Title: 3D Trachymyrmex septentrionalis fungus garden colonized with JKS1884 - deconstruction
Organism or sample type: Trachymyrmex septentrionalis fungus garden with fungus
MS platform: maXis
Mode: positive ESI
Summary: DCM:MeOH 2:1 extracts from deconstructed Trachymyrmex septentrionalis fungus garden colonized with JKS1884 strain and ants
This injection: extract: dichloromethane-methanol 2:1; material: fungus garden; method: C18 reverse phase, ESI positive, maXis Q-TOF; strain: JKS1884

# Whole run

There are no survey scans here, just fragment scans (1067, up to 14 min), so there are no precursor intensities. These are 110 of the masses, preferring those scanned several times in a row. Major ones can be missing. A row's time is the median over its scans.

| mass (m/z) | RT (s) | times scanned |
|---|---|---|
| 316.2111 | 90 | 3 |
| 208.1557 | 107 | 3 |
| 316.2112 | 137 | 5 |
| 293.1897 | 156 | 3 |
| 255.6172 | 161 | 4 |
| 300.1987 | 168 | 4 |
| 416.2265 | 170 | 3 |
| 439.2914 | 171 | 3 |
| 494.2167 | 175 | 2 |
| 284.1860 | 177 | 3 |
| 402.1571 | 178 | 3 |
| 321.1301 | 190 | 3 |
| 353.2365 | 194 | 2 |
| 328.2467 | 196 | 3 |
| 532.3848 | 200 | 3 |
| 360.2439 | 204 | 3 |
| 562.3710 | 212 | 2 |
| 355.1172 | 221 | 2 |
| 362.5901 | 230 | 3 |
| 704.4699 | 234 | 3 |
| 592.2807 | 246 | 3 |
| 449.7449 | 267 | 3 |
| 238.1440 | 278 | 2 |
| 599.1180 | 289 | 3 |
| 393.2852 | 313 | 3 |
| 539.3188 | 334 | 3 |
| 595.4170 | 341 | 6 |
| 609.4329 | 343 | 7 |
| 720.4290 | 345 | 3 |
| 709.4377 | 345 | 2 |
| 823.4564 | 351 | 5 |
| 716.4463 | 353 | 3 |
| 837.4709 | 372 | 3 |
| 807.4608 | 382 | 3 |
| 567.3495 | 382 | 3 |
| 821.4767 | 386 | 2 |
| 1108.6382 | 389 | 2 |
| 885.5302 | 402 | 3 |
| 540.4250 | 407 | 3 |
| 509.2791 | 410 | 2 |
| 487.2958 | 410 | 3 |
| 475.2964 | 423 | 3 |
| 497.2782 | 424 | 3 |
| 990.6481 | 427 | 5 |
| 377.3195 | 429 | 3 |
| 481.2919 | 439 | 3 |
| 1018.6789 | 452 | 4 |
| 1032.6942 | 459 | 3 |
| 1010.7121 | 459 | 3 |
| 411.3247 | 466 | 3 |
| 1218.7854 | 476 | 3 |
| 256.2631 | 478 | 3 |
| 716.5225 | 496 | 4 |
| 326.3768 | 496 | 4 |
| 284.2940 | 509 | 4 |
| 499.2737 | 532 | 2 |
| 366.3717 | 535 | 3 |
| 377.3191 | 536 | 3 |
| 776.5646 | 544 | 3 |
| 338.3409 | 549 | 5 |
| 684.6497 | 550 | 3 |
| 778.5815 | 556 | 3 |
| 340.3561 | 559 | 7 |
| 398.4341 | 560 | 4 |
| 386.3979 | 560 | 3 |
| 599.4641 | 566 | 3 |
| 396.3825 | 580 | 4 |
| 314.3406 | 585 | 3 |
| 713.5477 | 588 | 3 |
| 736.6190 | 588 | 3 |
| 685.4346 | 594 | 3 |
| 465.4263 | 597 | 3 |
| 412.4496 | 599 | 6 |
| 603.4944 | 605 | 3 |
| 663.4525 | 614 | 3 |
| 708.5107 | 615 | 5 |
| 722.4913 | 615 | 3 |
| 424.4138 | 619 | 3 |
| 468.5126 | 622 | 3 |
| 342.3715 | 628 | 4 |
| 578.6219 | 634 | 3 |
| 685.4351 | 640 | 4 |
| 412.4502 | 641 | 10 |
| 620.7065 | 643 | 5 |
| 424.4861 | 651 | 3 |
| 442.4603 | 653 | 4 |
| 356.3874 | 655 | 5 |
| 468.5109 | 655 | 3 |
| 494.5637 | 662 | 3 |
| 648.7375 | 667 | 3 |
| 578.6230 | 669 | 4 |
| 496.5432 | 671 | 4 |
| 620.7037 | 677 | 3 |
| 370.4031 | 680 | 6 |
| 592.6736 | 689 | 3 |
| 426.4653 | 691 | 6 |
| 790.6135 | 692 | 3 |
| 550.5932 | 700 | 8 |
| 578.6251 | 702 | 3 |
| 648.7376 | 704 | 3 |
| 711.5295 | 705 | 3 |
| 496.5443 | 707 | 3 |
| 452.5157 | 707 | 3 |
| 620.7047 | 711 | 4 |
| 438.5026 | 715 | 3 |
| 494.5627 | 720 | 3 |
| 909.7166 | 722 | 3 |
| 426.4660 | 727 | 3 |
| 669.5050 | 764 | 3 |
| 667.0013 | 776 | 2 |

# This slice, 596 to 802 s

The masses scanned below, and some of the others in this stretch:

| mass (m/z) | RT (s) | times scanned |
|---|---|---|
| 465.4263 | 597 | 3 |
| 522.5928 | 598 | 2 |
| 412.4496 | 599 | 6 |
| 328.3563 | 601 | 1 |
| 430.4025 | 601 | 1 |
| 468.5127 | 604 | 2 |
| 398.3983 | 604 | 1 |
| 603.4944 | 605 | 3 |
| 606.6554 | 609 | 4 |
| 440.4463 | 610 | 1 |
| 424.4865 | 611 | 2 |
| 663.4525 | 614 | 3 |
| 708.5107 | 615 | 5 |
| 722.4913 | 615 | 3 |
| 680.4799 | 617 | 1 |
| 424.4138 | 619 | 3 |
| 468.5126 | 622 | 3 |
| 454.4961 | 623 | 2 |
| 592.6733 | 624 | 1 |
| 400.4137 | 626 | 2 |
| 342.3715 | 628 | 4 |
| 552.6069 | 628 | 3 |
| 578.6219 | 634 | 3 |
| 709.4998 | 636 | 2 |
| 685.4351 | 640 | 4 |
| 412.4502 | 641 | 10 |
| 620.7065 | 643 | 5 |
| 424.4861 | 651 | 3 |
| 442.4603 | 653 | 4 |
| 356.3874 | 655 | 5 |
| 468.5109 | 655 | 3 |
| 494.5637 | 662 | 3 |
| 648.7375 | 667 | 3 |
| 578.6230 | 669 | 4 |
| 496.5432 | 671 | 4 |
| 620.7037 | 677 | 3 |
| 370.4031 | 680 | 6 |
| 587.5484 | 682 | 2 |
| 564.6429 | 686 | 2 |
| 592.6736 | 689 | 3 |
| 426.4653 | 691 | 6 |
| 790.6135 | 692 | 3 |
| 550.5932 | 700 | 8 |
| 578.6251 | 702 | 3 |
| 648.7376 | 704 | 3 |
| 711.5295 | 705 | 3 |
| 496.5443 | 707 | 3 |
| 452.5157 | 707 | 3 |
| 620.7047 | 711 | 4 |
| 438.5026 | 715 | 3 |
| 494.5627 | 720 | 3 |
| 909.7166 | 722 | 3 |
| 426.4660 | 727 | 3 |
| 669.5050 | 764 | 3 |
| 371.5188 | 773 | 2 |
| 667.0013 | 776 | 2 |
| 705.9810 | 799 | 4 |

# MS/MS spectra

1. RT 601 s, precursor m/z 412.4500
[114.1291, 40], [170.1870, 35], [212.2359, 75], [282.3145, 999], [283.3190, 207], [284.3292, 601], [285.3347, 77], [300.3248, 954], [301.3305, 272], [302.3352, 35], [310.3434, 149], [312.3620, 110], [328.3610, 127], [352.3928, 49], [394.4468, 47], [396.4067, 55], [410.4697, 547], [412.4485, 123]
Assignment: Composition C27H58NO+; not identified further. A better scan would help confirm this.

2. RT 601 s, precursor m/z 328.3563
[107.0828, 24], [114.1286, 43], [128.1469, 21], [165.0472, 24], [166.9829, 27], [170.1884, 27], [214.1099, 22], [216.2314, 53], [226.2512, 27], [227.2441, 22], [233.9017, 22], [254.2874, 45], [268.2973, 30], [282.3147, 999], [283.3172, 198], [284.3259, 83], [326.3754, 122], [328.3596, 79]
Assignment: Mass differences fit C2H6O to 282.3147. C21H46NO+; most likely C21H45NO as [M+H]+. No structure assigned. A better scan would help confirm this. (p = 0.84)

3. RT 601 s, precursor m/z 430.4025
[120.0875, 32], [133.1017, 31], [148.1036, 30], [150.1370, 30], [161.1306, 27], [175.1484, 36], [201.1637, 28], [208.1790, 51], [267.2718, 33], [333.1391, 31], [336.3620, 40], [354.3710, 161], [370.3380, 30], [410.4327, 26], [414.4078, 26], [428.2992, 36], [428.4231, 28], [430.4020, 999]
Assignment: By mass alone: 133.1017 C10H13+.

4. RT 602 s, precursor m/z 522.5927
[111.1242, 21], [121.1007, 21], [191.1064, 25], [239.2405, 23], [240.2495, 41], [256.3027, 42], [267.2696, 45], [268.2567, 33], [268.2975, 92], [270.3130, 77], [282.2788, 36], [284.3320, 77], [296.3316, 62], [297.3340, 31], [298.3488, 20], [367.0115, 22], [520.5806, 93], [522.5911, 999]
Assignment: By mass alone: 121.1007 C9H13+.

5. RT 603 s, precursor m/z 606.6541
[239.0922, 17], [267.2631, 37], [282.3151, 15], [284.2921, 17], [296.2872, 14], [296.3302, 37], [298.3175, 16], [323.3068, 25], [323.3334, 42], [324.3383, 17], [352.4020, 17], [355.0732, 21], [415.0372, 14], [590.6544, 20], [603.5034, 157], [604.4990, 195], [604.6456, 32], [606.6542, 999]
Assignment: Likely siloxane background ion. A better scan would help confirm this. (p = 0.93)

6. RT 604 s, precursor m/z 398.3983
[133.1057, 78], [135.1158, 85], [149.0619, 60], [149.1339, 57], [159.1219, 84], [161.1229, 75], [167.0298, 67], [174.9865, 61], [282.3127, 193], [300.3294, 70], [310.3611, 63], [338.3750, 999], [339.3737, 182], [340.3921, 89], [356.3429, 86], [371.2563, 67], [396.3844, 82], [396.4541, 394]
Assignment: Best ion formula, uncertain: C25H52NO2+. A better scan would help confirm this.

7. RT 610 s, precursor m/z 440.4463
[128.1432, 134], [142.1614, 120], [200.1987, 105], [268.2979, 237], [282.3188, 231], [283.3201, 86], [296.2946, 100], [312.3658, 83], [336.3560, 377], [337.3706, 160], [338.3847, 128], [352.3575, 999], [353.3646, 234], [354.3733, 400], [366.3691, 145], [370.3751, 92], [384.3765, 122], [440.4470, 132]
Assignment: Best ion formula, uncertain: C28H58NO2+. (p = 0.83)

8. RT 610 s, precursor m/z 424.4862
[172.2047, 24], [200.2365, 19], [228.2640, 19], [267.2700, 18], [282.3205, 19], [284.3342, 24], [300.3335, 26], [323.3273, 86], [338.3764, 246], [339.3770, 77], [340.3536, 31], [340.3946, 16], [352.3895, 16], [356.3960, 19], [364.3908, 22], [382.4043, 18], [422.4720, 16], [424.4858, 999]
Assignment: Best ion formula, uncertain: C29H62N+. A better scan would help confirm this.

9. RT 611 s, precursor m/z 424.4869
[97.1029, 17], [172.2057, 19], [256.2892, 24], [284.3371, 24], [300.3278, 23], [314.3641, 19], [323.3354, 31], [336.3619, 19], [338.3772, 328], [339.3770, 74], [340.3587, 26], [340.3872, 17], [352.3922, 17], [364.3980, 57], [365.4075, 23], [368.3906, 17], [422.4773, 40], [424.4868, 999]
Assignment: Assigned product ions: 338.3772 C23H48N+, 172.2057 C11H26N+. Composition C29H62N+; not identified further. (p = 0.92)

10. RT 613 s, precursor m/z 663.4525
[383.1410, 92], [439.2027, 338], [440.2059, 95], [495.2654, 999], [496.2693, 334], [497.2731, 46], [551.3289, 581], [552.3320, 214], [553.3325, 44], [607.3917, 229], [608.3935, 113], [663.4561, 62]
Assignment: Level 2: Tris(2,4-di-tert-butylphenyl)phosphate | C42H63O4P | [M+H]+ | CC(C)(C)c1ccc(OP(=O)(Oc2ccc(C(C)(C)C)cc2C(C)(C)C)Oc2ccc(C(C)(C)C)cc2C(C)(C)C)c(C(C)(C)C)c1 Regioisomers cannot be ruled out by MS2.

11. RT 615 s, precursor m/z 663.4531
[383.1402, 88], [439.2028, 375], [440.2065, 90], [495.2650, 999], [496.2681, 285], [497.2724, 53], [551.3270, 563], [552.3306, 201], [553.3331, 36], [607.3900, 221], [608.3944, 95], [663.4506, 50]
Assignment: Putatively Tris(2,4-di-tert-butylphenyl)phosphate (C42H63O4P, [M+H]+): CC(C)(C)c1ccc(OP(=O)(Oc2ccc(C(C)(C)C)cc2C(C)(C)C)Oc2ccc(C(C)(C)C)cc2C(C)(C)C)c(C(C)(C)C)c1

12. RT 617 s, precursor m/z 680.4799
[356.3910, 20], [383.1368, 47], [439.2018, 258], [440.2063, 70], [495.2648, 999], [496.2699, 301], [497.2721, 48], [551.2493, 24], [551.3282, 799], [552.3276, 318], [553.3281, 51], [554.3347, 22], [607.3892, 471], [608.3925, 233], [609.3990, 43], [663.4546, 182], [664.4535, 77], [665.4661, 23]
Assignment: Appears at about the same time as scan 10, and together they fit one molecule, C42H63O4P, as [M+H]+ there and [M+NH4]+ here. So this ion is probably C42H67NO4P+.

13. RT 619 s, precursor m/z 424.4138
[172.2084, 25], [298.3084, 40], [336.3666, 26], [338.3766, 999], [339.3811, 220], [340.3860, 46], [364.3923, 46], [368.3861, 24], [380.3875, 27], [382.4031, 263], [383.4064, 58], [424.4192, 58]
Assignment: Mass differences fit C2H2O to 382.4031. Best ion formula, uncertain: C27H54NO2+. A better scan would help confirm this.

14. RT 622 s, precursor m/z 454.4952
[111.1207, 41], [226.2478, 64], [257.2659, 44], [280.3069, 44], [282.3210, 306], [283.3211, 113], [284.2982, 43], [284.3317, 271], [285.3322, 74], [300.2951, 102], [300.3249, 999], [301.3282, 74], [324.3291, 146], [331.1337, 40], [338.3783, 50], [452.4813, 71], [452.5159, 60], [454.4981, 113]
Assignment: Best ion formula, uncertain: C30H64NO+. A better scan would help confirm this. (p = 0.72)

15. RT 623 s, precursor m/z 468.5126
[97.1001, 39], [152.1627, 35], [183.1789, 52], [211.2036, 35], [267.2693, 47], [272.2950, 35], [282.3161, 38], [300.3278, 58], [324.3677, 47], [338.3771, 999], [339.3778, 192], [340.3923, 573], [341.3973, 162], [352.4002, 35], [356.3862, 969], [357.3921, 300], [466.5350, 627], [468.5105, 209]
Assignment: Fragment formulas: 338.3771 C23H48N+, 300.3278 C19H42NO+. Best ion formula, uncertain: C31H66NO+.

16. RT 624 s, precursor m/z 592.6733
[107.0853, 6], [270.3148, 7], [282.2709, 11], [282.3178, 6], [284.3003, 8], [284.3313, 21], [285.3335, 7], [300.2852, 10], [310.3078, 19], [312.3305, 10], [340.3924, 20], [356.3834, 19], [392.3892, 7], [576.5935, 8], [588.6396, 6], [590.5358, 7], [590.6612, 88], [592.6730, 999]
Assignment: Assigned ions: 284.3313 C19H42N+, 270.3148 C18H40N+. Best ion formula, uncertain: C41H86N+.

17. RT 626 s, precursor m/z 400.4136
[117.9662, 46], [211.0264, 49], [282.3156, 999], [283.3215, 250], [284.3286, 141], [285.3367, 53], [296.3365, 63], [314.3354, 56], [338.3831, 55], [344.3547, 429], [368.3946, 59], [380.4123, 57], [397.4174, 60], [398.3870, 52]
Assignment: Ranked ion formulas (unconfirmed): C25H54NO2+, score 0.37.

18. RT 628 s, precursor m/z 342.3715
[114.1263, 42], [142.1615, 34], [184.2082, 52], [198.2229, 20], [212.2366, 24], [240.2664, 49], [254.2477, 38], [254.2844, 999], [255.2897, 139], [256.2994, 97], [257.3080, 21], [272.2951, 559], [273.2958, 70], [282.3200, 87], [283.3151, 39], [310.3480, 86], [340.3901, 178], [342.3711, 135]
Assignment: Ranked ion formulas (unconfirmed): C22H48NO+, score 0.64. The first would be C22H47NO as [M+H]+.

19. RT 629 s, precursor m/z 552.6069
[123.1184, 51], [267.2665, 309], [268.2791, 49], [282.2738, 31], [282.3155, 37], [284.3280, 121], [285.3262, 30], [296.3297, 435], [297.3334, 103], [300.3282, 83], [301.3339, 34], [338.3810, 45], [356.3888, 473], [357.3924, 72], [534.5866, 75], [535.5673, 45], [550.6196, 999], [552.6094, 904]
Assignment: Best ion formula, uncertain: C37H78NO+.

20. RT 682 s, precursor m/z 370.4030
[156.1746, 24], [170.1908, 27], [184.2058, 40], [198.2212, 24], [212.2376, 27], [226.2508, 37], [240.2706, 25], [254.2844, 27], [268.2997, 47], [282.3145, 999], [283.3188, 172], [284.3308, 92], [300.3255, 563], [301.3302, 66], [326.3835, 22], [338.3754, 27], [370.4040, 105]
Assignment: Composition C24H52NO+; not identified further. (p = 0.99)

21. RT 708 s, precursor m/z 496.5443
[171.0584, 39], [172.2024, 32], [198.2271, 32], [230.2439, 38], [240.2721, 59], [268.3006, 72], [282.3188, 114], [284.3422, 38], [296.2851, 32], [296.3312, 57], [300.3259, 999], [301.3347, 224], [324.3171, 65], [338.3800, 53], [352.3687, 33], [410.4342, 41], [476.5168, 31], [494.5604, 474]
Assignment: Peaks explained: 300.3259 C19H42NO+, 268.3006 C18H38N+. Composition C33H70NO+; not identified further. (p = 1.00)

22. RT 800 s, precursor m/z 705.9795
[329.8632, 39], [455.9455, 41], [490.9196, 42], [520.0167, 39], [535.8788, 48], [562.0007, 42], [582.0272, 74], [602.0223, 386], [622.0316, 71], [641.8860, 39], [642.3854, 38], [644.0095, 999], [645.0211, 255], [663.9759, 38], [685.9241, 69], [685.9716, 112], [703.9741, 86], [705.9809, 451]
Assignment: Assigned product ions: 685.9716 C19H21KNO20S2+, 622.0316 C19H21KNO20+, 602.0223 C17H22FKNO17S+. Formula C19H22FNO20S2 ([M+K]+), rings plus double bonds: 9. No structure assigned.

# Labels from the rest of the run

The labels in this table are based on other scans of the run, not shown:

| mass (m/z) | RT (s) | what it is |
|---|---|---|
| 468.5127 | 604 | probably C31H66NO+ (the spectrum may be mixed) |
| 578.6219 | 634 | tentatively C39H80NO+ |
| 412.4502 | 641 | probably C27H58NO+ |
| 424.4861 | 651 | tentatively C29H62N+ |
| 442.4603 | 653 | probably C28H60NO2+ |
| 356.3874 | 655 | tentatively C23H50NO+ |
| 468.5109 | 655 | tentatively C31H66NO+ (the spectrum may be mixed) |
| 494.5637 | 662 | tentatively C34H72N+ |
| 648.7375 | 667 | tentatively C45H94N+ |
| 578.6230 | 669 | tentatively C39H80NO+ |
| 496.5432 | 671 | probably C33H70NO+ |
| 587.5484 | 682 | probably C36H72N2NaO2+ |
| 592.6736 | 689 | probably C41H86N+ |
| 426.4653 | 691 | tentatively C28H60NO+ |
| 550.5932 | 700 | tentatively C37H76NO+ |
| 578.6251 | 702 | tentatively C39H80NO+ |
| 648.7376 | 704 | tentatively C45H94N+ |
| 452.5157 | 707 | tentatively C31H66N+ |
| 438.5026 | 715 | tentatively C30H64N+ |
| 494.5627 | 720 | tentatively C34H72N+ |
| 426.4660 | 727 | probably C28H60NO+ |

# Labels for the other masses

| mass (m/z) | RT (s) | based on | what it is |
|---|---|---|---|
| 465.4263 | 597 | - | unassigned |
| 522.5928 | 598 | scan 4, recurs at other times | unassigned (perhaps background, or a peak's tail) |
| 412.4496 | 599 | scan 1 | probably C27H58NO+ |
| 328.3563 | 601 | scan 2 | probably C21H45NO [M+H]+ |
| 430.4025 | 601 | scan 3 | unassigned |
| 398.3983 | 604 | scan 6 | tentatively C25H52NO2+ |
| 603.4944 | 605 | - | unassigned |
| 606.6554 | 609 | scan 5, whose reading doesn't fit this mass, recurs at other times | unassigned (perhaps background, or a peak's tail) |
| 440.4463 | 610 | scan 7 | tentatively C28H58NO2+ |
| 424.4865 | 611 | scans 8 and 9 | tentatively C29H62N+ |
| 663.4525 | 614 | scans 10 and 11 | putatively Tris(2,4-di-tert-butylphenyl)phosphate, C42H63O4P [M+H]+, usually a lab contaminant |
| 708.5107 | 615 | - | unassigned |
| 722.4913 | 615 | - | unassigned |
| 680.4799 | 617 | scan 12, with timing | probably [M+NH4]+ of the molecule that gives 663.4525 (putatively Tris(2,4-di-tert-butylphenyl)phosphate), usually a lab contaminant |
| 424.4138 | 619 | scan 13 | tentatively C27H54NO2+ |
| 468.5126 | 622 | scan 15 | tentatively C31H66NO+ |
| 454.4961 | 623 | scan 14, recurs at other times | tentatively C30H64NO+ (perhaps background, or a peak's tail) |
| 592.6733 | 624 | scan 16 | tentatively C41H86N+ |
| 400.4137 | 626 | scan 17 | unassigned |
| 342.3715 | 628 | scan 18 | unassigned |
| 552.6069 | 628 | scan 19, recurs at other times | tentatively C37H78NO+ (perhaps background, or a peak's tail) |
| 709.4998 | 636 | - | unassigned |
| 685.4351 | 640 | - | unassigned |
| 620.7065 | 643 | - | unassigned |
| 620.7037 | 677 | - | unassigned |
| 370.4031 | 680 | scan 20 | C24H52NO+ |
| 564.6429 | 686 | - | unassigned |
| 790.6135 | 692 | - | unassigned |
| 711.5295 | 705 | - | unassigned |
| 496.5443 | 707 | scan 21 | C33H70NO+ |
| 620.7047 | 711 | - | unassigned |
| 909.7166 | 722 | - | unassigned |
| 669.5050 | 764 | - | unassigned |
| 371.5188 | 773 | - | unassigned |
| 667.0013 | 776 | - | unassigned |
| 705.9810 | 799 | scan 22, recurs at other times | probably C19H22FNO20S2 [M+K]+ (perhaps background, or a peak's tail) |

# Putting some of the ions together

- At 614 s, 2 masses probably come from one molecule, putatively Tris(2,4-di-tert-butylphenyl)phosphate (C42H63O4P), usually a lab contaminant: 663.4525 [M+H]+ and 680.4799 [M+NH4]+.